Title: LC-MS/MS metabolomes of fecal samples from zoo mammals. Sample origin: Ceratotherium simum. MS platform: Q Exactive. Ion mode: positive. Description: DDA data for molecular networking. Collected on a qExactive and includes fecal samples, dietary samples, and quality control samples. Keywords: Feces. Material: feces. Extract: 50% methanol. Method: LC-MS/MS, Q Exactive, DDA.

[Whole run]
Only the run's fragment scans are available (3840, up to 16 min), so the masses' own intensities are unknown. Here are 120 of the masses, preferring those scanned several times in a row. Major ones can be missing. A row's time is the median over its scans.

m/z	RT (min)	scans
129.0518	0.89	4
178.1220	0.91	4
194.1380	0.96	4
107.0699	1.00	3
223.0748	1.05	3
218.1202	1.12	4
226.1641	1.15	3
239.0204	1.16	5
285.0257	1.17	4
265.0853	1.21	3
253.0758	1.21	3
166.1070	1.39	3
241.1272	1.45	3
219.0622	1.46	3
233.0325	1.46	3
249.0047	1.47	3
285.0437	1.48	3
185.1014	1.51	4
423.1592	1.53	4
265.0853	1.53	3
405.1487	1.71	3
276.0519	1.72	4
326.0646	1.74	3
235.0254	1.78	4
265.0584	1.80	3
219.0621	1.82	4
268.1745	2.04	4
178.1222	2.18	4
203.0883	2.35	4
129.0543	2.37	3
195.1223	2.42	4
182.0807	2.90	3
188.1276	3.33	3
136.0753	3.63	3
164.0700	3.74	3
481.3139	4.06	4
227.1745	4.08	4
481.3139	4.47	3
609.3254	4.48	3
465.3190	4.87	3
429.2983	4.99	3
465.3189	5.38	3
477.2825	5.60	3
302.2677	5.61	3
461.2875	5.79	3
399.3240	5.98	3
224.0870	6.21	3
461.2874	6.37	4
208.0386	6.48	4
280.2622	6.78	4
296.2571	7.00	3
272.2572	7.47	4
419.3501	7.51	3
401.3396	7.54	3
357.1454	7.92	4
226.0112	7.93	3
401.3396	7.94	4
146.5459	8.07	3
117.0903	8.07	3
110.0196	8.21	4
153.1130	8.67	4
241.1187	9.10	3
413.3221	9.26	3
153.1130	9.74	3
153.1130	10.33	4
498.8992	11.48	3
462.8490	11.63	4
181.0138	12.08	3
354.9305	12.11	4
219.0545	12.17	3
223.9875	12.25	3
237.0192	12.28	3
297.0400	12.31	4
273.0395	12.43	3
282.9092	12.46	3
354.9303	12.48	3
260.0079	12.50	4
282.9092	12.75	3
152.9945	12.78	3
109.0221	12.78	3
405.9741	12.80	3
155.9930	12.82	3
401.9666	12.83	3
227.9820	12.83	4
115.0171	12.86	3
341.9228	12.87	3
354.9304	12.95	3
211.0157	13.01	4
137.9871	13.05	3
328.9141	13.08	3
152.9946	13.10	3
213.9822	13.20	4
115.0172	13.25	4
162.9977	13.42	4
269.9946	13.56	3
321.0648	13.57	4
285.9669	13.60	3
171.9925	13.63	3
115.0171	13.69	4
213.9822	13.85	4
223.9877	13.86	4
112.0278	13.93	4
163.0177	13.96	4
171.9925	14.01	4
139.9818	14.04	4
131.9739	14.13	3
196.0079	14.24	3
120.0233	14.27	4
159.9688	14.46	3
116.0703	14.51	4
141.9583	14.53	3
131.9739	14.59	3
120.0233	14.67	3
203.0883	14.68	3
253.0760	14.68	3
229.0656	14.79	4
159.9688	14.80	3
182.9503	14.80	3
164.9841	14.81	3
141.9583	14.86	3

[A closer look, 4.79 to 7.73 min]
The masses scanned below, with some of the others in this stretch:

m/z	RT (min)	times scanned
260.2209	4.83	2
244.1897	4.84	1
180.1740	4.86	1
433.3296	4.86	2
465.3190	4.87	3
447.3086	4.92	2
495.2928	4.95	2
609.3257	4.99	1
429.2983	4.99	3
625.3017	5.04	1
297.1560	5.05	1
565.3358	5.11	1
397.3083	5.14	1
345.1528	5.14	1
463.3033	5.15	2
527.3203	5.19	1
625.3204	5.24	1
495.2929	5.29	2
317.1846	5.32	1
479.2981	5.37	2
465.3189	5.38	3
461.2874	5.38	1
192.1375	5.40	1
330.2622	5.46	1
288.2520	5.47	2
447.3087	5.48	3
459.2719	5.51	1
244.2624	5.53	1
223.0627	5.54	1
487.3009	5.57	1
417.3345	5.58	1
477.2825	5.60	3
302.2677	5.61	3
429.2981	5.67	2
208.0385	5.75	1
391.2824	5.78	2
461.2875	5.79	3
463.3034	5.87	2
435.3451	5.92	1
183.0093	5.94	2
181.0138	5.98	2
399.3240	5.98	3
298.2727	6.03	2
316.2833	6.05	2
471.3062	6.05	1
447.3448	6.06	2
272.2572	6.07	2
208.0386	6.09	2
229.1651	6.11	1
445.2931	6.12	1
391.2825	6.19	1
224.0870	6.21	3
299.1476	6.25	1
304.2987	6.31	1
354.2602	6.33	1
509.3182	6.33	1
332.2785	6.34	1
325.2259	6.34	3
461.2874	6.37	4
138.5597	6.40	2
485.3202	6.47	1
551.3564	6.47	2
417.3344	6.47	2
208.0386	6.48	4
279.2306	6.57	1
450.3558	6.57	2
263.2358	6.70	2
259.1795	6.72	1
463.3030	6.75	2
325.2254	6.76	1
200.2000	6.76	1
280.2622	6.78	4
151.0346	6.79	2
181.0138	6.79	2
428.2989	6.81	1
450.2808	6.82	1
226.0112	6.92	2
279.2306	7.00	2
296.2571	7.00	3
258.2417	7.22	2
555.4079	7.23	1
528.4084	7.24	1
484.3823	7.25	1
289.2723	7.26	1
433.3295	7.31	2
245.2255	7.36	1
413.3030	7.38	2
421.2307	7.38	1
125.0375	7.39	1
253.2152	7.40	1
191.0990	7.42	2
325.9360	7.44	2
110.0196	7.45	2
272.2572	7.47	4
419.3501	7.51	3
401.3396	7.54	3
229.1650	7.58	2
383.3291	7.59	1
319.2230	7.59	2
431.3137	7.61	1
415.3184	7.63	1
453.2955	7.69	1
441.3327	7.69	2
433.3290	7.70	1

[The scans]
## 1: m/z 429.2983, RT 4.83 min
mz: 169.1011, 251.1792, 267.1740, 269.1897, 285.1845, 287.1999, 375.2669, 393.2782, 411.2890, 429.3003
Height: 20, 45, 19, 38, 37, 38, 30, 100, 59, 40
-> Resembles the [M+H-2H2O]+ spectrum of a known compound (CC(CCCC(C)C1CCC2C3C(O)CC4CC(O)C(O)CC4(C)C3CC(O)C12C)C(=O)O, m/z 431.3156); the precursor differs by -H2. That gives C27H41O4+. Treat the relationship as a lead only.
Assigned peaks:
169.1011: C13H13+
251.1792: C19H23+ (C8H18O4 lost)
267.1740: C19H23O+ (C8H18O3 lost)
269.1897: C19H25O+ (C8H16O3 lost)
285.1845: C19H25O2+ (C8H16O2 lost)
287.1999: C19H27O2+ (C8H14O2 lost)
375.2669: C27H35O+ (3 H2O lost)
393.2782: C27H37O2+ (2 H2O lost)
411.2890: C27H39O3+ (H2O lost)
429.3003: C27H41O4+ precursor

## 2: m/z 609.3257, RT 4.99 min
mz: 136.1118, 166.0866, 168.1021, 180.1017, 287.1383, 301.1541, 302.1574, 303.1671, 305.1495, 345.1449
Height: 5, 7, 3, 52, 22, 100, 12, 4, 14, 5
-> Ion C33H45N4O7+, likely [M+H]+ of C33H44N4O7; structure open. Confidence 0.97.
Chance of each structure for C33H44N4O7 [M+H]+:
C=CC1=C(C)C(Cc2[nH]c(Cc3[nH]c(CC4NC(=O)C(C)C4CCO)c(C)c3CCC(=O)O)c(CCC(=O)O)c2C)NC1=O 0.12
none of these 0.88
Assigned peaks:
136.1118: C9H14N+
166.0866: C9H12NO2+
180.1017: C10H14NO2+
287.1383: C16H19N2O3+
301.1541: C17H21N2O3+
305.1495: C16H21N2O4+
345.1449: C18H21N2O5+

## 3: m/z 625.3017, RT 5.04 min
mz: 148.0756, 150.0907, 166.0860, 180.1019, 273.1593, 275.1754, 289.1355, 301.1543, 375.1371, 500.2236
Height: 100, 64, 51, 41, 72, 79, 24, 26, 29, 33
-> Ion C33H45N4O6S+, likely [M+H]+ of C33H44N4O6S; structure open. Confidence 0.72.
Assigned peaks:
148.0756: C9H10NO+
150.0907: C9H12NO+
166.0860: C9H12NO2+
180.1019: C10H14NO2+
273.1593: C16H21N2O2+
275.1754: C16H23N2O2+
375.1371: C19H23N2O4S+
500.2236: C31H34NO3S+

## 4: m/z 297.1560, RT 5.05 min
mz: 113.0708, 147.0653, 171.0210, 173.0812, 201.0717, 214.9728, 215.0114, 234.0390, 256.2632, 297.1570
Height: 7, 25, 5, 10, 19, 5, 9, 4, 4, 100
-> Ion formula C16H22N2NaO2+; adduct and structure open. This ion alone may not settle the call.

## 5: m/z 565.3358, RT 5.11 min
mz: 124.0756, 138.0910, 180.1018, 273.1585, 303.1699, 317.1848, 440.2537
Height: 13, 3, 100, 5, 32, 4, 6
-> Fragments with one fitting formula: 124.0756 C7H10NO+. Formula candidates: C32H45N4O5+ 0.30.

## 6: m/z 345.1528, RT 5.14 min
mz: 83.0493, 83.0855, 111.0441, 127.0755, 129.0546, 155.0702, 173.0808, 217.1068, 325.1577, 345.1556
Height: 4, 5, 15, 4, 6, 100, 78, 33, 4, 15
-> Ion formula C16H25O8+; adduct and structure open. Confidence 0.92.
Assigned peaks:
83.0855: C6H11+
111.0441: C6H7O2+
127.0755: C7H11O2+
129.0546: C6H9O3+
155.0702: C8H11O3+ (C8H14O5 lost)
173.0808: C8H13O4+ (C8H12O4 lost)
217.1068: C10H17O5+ (C6H8O3 lost)
345.1556: C16H25O8+ precursor

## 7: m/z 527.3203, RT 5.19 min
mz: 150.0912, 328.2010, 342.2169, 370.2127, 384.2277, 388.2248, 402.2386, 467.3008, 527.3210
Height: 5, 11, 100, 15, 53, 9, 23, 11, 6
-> Mass differences fit C2H4O2 to 467.3008. Fragments with one fitting formula: 150.0912 C9H12NO+. Formula candidates: C29H43N4O5+ 0.10.

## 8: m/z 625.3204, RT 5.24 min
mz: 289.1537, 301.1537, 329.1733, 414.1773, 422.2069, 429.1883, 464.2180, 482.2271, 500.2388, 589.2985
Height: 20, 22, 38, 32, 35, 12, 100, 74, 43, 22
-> Ion C33H45N4O8+, likely [M+H]+ of C33H44N4O8; structure open. Confidence 0.94.
Assigned peaks:
289.1537: C16H21N2O3+
301.1537: C17H21N2O3+
414.1773: C22H26N2O6+•
422.2069: C24H28N3O4+
429.1883: C22H27N3O6+•
464.2180: C26H30N3O5+ (C7H15NO3 lost)
482.2271: C26H32N3O6+ (C7H13NO2 lost)
500.2388: C26H34N3O7+ (C7H11NO lost)

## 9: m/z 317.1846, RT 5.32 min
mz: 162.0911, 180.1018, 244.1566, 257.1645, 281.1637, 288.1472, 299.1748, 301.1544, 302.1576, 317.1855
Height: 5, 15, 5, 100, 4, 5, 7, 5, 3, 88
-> Ion C18H25N2O3+, likely [M+H]+ of C18H24N2O3; structure open. Confidence 0.98.
Assigned peaks:
162.0911: C10H12NO+ (C8H13NO2 lost)
180.1018: C10H14NO2+ (C8H11NO lost)
257.1645: C16H21N2O+ (C2H4O2 lost)
299.1748: C18H23N2O2+ (H2O lost)
301.1544: C17H21N2O3+ (CH4 lost)
317.1855: C18H25N2O3+ precursor

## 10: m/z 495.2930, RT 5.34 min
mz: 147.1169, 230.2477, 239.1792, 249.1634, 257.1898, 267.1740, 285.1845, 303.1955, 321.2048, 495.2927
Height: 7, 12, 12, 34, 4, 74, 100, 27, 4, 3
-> Ion C27H43O8+, likely [M+H]+ of C27H42O8; structure open. Confidence 0.88.
Assigned peaks:
147.1169: C11H15+
239.1792: C18H23+
249.1634: C19H21+
267.1740: C19H23O+
285.1845: C19H25O2+
303.1955: C19H27O3+ (C8H16O5 lost)
495.2927: C27H43O8+ precursor

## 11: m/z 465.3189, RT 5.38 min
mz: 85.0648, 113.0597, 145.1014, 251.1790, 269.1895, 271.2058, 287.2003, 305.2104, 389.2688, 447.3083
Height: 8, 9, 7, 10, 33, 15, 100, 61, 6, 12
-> Ion C27H45O6+, likely [M+H]+ of C27H44O6; structure open. Confidence 0.96.
Chance of each structure for C27H44O6 [M+H]+:
atroviolacegenin, CC1C2C(CC3C4CC(O)C5CC(O)C(O)CC5(C)C4CCC32C)OC12CCC(CO)CO2 0.30
none of these 0.70
Assigned peaks:
85.0648: C5H9O+
113.0597: C6H9O2+
145.1014: C11H13+
251.1790: C19H23+
271.2058: C19H27O+ (C8H18O5 lost)
287.2003: C19H27O2+ (C8H18O4 lost)
305.2104: C19H29O3+ (C8H16O3 lost)
389.2688: C24H37O4+ (C3H8O2 lost)

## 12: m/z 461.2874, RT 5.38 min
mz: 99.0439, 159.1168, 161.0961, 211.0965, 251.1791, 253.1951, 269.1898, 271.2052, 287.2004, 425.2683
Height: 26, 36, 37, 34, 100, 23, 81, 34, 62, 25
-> Ion formula C27H41O6+; adduct and structure open. Confidence 0.98.
Assigned peaks:
99.0439: C5H7O2+
159.1168: C12H15+
161.0961: C11H13O+
211.0965: C11H15O4+
251.1791: C19H23+
253.1951: C19H25+
269.1898: C19H25O+ (C8H16O5 lost)
271.2052: C19H27O+ (C8H14O5 lost)
287.2004: C19H27O2+ (C8H14O4 lost)
425.2683: C27H37O4+ (2 H2O lost)

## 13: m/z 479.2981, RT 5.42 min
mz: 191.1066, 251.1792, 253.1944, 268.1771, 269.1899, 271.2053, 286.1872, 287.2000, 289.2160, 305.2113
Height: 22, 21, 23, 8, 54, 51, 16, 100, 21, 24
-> Ion formula C27H43O7+; adduct and structure open. Confidence 0.94.
Assigned peaks:
191.1066: C12H15O2+
251.1792: C19H23+
253.1944: C19H25+
269.1899: C19H25O+
271.2053: C19H27O+
287.2000: C19H27O2+ (C8H16O5 lost)
289.2160: C19H29O2+ (C8H14O5 lost)
305.2113: C19H29O3+ (C8H14O4 lost)

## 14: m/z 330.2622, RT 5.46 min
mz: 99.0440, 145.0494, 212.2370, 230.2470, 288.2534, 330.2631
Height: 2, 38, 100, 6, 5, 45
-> Ion C18H36NO4+, likely [M+H]+ of C18H35NO4; structure open. Confidence 0.97.
Assigned peaks:
145.0494: C6H9O4+ (C12H27N lost)
212.2370: C14H30N+ (C4H6O4 lost)
230.2470: C14H32NO+ (C4H4O3 lost)
288.2534: C16H34NO3+ (C2H2O lost)
330.2631: C18H36NO4+ precursor

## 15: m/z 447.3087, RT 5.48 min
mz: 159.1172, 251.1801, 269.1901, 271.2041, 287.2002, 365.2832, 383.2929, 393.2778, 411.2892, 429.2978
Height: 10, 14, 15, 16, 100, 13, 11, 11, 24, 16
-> Ion formula C27H43O5+; adduct and structure open. Confidence 1.00.
Assigned peaks:
159.1172: C12H15+
269.1901: C19H25O+ (C8H18O4 lost)
287.2002: C19H27O2+ (C8H16O3 lost)
365.2832: C26H37O+
383.2929: C26H39O2+ (CH2O2 + H2O lost)
393.2778: C27H37O2+ (3 H2O lost)
411.2892: C27H39O3+ (2 H2O lost)

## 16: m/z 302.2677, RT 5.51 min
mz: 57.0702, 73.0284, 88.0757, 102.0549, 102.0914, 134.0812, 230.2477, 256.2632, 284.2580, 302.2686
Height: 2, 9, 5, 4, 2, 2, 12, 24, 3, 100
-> Ion C17H36NO3+, likely [M+H]+ of C17H35NO3; structure open. Confidence 0.73.
Assigned peaks:
57.0702: C4H9+
73.0284: C3H5O2+
88.0757: C4H10NO+
102.0549: C4H8NO2+
102.0914: C5H12NO+
134.0812: C5H12NO3+ (C12H24 lost)
230.2477: C14H32NO+ (C3H4O2 lost)
256.2632: C16H34NO+ (CH2O2 lost)
284.2580: C17H34NO2+ (H2O lost)
302.2686: C17H36NO3+ precursor

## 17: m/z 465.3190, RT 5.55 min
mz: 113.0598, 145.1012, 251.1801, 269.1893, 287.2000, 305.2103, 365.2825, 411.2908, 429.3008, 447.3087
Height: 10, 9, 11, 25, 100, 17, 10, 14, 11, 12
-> Ion formula C27H45O6+; adduct and structure open. Confidence 1.00.
Assigned peaks:
113.0598: C6H9O2+
145.1012: C11H13+
251.1801: C19H23+
287.2000: C19H27O2+ (C8H18O4 lost)
305.2103: C19H29O3+ (C8H16O3 lost)
365.2825: C26H37O+
411.2908: C27H39O3+ (3 H2O lost)
429.3008: C27H41O4+ (2 H2O lost)
447.3087: C27H43O5+ (H2O lost)

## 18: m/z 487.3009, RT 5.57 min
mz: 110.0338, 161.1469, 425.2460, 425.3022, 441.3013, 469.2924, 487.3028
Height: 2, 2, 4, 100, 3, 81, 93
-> Tentative composition C27H44NaO6+. This ion alone may not settle the call. Confidence 0.74.
Assigned peaks:
425.3022: C26H42NaO3+ (CH2O3 lost)
469.2924: C27H42NaO5+ (H2O lost)
487.3028: C27H44NaO6+ precursor

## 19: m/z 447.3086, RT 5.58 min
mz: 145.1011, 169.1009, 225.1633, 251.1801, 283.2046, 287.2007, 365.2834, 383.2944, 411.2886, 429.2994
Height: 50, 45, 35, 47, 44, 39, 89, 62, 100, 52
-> Ion formula C27H43O5+; adduct and structure open. Confidence 0.99.
Assigned peaks:
145.1011: C11H13+
169.1009: C13H13+
225.1633: C17H21+
283.2046: C20H27O+ (C7H16O4 lost)
287.2007: C19H27O2+ (C8H16O3 lost)
365.2834: C26H37O+
383.2944: C26H39O2+ (CH2O2 + H2O lost)
411.2886: C27H39O3+ (2 H2O lost)
429.2994: C27H41O4+ (H2O lost)

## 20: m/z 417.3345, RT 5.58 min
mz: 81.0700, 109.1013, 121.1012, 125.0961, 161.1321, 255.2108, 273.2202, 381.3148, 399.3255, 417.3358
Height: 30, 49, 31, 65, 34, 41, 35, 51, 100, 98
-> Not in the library, but it fragments like 24-oxocholesterol (LMST01010133) (CC(C)C(=O)CCC(C)C1CCC2C3CC=C4CC(O)CCC4(C)C3CCC12C) offset by +15.9949 = +O. That gives C27H44O3 ([M+H]+). The formula is firmer than the structure.
Assigned peaks:
81.0700: C6H9+
109.1013: C8H13+
121.1012: C9H13+
125.0961: C8H13O+
161.1321: C12H17+
255.2108: C19H27+ (C8H18O3 lost)
273.2202: C19H29O+ (C8H16O2 lost)
381.3148: C27H41O+ (2 H2O lost)
399.3255: C27H43O2+ (H2O lost)
417.3358: C27H45O3+ precursor

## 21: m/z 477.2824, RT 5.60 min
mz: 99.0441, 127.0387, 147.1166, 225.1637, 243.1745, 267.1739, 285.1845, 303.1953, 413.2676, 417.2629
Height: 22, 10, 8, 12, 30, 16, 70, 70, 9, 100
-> Ion C27H41O7+, likely [M+H]+ of C27H40O7; structure open. Confidence 0.93. Likely class: Steroids and steroid derivatives.
Assigned peaks:
99.0441: C5H7O2+
127.0387: C6H7O3+
147.1166: C11H15+
225.1637: C17H21+
243.1745: C17H23O+
267.1739: C19H23O+
285.1845: C19H25O2+ (C8H16O5 lost)
303.1953: C19H27O3+ (C8H14O4 lost)
413.2676: C26H37O4+ (CH2O2 + H2O lost)
417.2629: C25H37O5+ (C2H4O2 lost)

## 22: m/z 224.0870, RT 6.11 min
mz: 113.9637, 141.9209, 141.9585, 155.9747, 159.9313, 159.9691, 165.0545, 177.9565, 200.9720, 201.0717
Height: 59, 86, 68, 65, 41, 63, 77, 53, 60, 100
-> Not annotated.

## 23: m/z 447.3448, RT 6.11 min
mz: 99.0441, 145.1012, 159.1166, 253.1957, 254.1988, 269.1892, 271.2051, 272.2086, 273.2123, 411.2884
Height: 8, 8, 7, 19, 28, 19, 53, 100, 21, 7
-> Tentative composition C28H47O4+. A better scan would help confirm this. Some main peaks are unassigned, so the spectrum may be mixed.

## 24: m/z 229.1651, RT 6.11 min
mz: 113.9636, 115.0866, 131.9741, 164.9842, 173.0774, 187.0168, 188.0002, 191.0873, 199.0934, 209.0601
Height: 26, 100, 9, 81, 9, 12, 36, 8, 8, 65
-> Ion formula C10H21N4O2+; adduct and structure open. A better scan would help confirm this. Some main peaks are unassigned, so the spectrum may be mixed.

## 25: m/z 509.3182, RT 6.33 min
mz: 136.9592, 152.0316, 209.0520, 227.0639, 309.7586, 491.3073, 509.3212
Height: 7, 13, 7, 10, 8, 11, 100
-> Ion C25H46N2NaO7+, likely [M+Na]+ of C25H46N2O7; structure open. A better scan would help confirm this. Confidence 0.86.
Assigned peaks:
152.0316: C5H7NNaO3+
227.0639: C7H12N2NaO5+
491.3073: C25H44N2NaO6+ (H2O lost)
509.3212: C25H46N2NaO7+ precursor

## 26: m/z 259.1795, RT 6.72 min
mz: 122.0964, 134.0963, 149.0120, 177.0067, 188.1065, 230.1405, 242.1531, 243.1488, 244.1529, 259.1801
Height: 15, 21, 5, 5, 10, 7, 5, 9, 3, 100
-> Ion formula C16H23N2O+; adduct and structure open. Confidence 0.95.
Chance of each structure for C16H22N2O [M+H]+:
CCC1=C(C)C(=O)NC1=Cc1[nH]c(C)c(CC)c1C 0.11
none of these 0.89
Assigned peaks:
122.0964: C8H12N+ (C8H11NO lost)
134.0963: C9H12N+ (C7H11NO lost)
188.1065: C12H14NO+ (C4H9N lost)
230.1405: C14H18N2O+•
242.1531: C16H20NO+ (NH3 lost)
243.1488: C15H19N2O+ (CH4 lost)
259.1801: C16H23N2O+ precursor

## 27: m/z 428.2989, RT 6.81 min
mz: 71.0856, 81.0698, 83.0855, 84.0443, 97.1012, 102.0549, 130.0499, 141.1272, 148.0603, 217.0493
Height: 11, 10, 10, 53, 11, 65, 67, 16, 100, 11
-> Ion C23H42NO6+, likely [M+H]+ of C23H41NO6; structure open. Confidence 0.93. Likely class: Carboxylic acids and derivatives.
Assigned peaks:
71.0856: C5H11+
81.0698: C6H9+
83.0855: C6H11+
84.0443: C4H6NO+
97.1012: C7H13+
102.0549: C4H8NO2+
130.0499: C5H8NO3+
141.1272: C9H17O+
148.0603: C5H10NO4+

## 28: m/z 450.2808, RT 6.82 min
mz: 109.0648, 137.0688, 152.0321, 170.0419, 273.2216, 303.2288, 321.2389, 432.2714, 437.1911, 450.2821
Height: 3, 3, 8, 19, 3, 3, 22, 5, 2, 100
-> Appears at about the same time as scan 27, and the two masses fit one molecule, C23H41NO6, as [M+H]+ there and [M+Na]+ here. So this ion is probably C23H41NNaO6+.
Assigned peaks:
109.0648: C7H9O+
152.0321: C5H7NNaO3+
170.0419: C5H9NNaO4+
273.2216: C19H29O+
303.2288: C18H32NaO2+ (C5H9NO4 lost)
321.2389: C18H34NaO3+ (C5H7NO3 lost)
432.2714: C23H39NNaO5+ (H2O lost)
450.2821: C23H41NNaO6+ precursor

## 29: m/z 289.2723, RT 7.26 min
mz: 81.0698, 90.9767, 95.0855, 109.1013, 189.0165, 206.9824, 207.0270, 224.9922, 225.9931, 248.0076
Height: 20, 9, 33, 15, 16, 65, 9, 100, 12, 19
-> Tentative composition C17H37O3+. This spectrum alone may not be enough to confirm it. Some main peaks are unassigned, so the spectrum may be mixed.

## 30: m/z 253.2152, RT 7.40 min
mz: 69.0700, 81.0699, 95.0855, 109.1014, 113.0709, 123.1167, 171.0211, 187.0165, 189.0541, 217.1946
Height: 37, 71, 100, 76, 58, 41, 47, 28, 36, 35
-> Ion formula C16H29O2+; adduct and structure open. Confidence 0.99.
Assigned peaks:
69.0700: C5H9+ (C11H20O2 lost)
81.0699: C6H9+ (C10H20O2 lost)
95.0855: C7H11+ (C9H18O2 lost)
109.1014: C8H13+ (C8H16O2 lost)
123.1167: C9H15+ (C7H14O2 lost)
217.1946: C16H25+ (2 H2O lost)

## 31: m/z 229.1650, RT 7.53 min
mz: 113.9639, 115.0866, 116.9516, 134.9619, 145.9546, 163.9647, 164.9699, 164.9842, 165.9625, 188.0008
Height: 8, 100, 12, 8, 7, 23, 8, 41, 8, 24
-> Ion formula C10H21N4O2+; adduct and structure open. Confidence 0.99.
Assigned peaks:
115.0866: C5H11N2O+ (C5H10N2O lost)

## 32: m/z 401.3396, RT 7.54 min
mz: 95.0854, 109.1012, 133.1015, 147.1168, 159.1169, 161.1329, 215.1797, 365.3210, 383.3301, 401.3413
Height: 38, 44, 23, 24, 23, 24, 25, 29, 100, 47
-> Ion formula C27H45O2+; adduct and structure open. Confidence 1.00.
Assigned peaks:
95.0854: C7H11+
109.1012: C8H13+
133.1015: C10H13+
147.1168: C11H15+
159.1169: C12H15+
161.1329: C12H17+
215.1797: C16H23+ (C11H22O2 lost)
365.3210: C27H41+ (2 H2O lost)
383.3301: C27H43O+ (H2O lost)
401.3413: C27H45O2+ precursor

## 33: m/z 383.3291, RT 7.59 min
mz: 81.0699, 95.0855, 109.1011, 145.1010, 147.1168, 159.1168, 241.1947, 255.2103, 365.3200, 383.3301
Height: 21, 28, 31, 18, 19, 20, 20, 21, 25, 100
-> Ion formula C27H43O+; adduct and structure open. Confidence 1.00.
Assigned peaks:
81.0699: C6H9+
95.0855: C7H11+
109.1011: C8H13+
145.1010: C11H13+
147.1168: C11H15+
159.1168: C12H15+
241.1947: C18H25+ (C9H18O lost)
255.2103: C19H27+ (C8H16O lost)
365.3200: C27H41+ (H2O lost)
383.3301: C27H43O+ precursor

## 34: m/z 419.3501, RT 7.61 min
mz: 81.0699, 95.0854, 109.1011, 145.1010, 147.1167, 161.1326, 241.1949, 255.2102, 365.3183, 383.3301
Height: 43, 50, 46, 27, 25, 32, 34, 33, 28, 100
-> Ion formula C27H47O3+; adduct and structure open. Confidence 1.00.
Assigned peaks:
81.0699: C6H9+
95.0854: C7H11+
109.1011: C8H13+
145.1010: C11H13+
147.1167: C11H15+
161.1326: C12H17+
383.3301: C27H43O+ (2 H2O lost)

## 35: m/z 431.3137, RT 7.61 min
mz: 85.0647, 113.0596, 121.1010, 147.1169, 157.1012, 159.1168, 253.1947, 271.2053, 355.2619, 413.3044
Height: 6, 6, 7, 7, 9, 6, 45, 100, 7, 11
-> Ion formula C27H43O4+; adduct and structure open. Confidence 1.00.
Assigned peaks:
85.0647: C5H9O+
113.0596: C6H9O2+
121.1010: C9H13+
147.1169: C11H15+
157.1012: C12H13+
159.1168: C12H15+
253.1947: C19H25+ (C8H18O4 lost)
271.2053: C19H27O+ (C8H16O3 lost)
355.2619: C24H35O2+ (C3H8O2 lost)
413.3044: C27H41O3+ (H2O lost)

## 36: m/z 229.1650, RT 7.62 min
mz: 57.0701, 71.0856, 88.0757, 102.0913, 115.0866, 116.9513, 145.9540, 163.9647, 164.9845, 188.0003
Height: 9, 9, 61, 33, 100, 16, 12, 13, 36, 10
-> Ion formula C10H21N4O2+; adduct and structure open. Confidence 0.99.
Assigned peaks:
57.0701: C4H9+ (C6H12N4O2 lost)
71.0856: C5H11+ (C5H10N4O2 lost)
88.0757: C4H10NO+ (C6H11N3O lost)
102.0913: C5H12NO+ (C5H9N3O lost)
115.0866: C5H11N2O+ (C5H10N2O lost)

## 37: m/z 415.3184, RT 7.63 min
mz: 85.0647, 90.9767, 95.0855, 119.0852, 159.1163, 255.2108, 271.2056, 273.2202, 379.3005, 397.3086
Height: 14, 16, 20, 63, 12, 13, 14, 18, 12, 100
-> Ion formula C27H43O3+; adduct and structure open. Confidence 0.99.
Assigned peaks:
85.0647: C5H9O+
95.0855: C7H11+
119.0852: C9H11+
159.1163: C12H15+
255.2108: C19H27+ (C8H16O3 lost)
271.2056: C19H27O+ (C8H16O2 lost)
273.2202: C19H29O+ (C8H14O2 lost)
379.3005: C27H39O+ (2 H2O lost)
397.3086: C27H41O2+ (H2O lost)

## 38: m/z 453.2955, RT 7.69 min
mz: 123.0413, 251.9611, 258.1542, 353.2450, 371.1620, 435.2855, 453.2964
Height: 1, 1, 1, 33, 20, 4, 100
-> Tentative composition C27H42NaO4+. This ion alone may not settle the call. Confidence 0.54.
Assigned peaks:
353.2450: C22H34NaO2+ (C5H8O2 lost)
435.2855: C27H40NaO3+ (H2O lost)
453.2964: C27H42NaO4+ precursor

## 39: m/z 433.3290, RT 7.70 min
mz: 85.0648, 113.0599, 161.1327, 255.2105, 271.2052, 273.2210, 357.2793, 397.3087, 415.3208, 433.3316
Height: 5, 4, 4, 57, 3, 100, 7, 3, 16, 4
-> Ion formula C27H45O4+; adduct and structure open. Confidence 1.00.
Assigned peaks:
85.0648: C5H9O+
113.0599: C6H9O2+
255.2105: C19H27+ (C8H18O4 lost)
273.2210: C19H29O+ (C8H16O3 lost)
357.2793: C24H37O2+ (C3H8O2 lost)
415.3208: C27H43O3+ (H2O lost)
433.3316: C27H45O4+ precursor

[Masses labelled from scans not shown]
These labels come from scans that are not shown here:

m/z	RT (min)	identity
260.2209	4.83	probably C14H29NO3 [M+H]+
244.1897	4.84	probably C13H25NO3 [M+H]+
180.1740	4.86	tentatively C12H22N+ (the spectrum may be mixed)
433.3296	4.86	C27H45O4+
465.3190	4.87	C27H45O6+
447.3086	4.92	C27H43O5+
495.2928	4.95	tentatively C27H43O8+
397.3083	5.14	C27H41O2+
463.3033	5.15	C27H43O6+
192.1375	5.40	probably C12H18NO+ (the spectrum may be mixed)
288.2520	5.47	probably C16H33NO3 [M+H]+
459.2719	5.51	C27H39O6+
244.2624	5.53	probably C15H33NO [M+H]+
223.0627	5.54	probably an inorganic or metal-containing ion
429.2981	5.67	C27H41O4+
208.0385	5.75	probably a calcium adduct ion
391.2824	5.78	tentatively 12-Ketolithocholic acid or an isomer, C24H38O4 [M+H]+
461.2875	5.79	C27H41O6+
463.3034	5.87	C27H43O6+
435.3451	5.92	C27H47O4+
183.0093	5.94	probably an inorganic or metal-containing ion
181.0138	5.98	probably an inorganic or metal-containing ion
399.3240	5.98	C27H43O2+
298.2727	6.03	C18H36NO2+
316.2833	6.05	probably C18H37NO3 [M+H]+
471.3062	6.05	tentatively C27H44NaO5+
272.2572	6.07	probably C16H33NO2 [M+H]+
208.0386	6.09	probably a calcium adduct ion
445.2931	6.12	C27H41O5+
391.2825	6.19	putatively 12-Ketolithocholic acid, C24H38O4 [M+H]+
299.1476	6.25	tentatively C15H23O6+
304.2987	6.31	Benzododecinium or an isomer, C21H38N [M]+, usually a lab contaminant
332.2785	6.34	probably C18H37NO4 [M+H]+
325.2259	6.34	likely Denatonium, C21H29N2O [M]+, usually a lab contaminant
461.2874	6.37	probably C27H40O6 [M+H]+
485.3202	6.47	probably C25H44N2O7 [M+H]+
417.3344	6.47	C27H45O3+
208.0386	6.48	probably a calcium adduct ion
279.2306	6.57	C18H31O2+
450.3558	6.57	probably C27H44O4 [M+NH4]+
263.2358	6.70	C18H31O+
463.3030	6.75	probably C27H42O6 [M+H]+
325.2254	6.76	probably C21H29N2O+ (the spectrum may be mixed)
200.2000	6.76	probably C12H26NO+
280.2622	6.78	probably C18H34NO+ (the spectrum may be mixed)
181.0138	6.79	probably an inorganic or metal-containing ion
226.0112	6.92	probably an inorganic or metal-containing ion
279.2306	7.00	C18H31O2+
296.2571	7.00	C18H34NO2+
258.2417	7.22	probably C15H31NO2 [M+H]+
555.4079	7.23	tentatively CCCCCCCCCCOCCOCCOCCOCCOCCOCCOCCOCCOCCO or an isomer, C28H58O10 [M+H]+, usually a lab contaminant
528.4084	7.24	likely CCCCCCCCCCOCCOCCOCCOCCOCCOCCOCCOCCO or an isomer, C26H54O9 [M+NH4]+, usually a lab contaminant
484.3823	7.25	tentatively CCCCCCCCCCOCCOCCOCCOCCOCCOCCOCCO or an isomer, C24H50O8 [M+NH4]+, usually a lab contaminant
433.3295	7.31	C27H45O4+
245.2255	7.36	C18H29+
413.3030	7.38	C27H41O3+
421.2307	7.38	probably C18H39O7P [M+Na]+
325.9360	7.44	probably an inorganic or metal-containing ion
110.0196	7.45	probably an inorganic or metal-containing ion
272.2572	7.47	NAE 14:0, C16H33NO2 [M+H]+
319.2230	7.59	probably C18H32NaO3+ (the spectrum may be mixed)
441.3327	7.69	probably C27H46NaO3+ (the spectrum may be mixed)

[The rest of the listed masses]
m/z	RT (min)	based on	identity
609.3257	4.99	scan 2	probably C33H44N4O7 [M+H]+
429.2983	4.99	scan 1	C27H41O4+
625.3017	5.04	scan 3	probably C33H44N4O6S [M+H]+
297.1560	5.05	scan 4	probably C16H22N2NaO2+
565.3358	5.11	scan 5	unassigned
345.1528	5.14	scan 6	C16H25O8+
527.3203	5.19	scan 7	unassigned
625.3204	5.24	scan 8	probably C33H44N4O8 [M+H]+
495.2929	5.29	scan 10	probably C27H42O8 [M+H]+
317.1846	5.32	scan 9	probably C18H24N2O3 [M+H]+
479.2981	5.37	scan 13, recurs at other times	C27H43O7+ (perhaps background, or a peak's tail)
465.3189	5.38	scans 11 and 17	probably C27H44O6 [M+H]+
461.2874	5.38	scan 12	C27H41O6+
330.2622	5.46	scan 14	probably C18H35NO4 [M+H]+
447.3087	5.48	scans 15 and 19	C27H43O5+
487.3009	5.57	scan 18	tentatively C27H44NaO6+
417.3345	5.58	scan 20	probably C27H44O3 [M+H]+
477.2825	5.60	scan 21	probably C27H40O7 [M+H]+
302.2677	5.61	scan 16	probably C17H35NO3 [M+H]+
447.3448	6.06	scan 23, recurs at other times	tentatively C28H47O4+ (the spectrum may be mixed) (perhaps background, or a peak's tail)
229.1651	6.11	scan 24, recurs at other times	probably C10H21N4O2+ (the spectrum may be mixed) (perhaps background, or a peak's tail)
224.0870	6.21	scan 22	unassigned
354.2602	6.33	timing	probably [M+Na]+ of the molecule that gives 332.2785 (C18H37NO4)
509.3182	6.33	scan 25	probably C25H46N2O7 [M+Na]+
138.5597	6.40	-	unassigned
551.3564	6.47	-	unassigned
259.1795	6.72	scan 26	C16H23N2O+
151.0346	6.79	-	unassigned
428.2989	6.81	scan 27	probably C23H41NO6 [M+H]+
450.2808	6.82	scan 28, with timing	probably [M+Na]+ of the molecule that gives 428.2989 (C23H41NO6)
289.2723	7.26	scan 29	tentatively C17H37O3+ (the spectrum may be mixed)
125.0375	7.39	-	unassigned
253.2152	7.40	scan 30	C16H29O2+
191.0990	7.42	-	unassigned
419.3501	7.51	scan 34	C27H47O3+
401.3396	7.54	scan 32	C27H45O2+
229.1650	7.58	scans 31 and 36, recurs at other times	C10H21N4O2+ (perhaps background, or a peak's tail)
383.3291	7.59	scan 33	C27H43O+
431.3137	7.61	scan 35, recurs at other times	C27H43O4+ (perhaps background, or a peak's tail)
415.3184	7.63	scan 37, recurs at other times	C27H43O3+ (perhaps background, or a peak's tail)
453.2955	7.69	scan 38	tentatively C27H42NaO4+
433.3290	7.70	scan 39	C27H45O4+

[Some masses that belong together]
- At 6.34 min, 2 masses probably come from one molecule, C18H37NO4: 332.2785 [M+H]+ and 354.2602 [M+Na]+.
- At 6.81 min, 2 masses probably come from one molecule, C23H41NO6: 428.2989 [M+H]+ and 450.2808 [M+Na]+.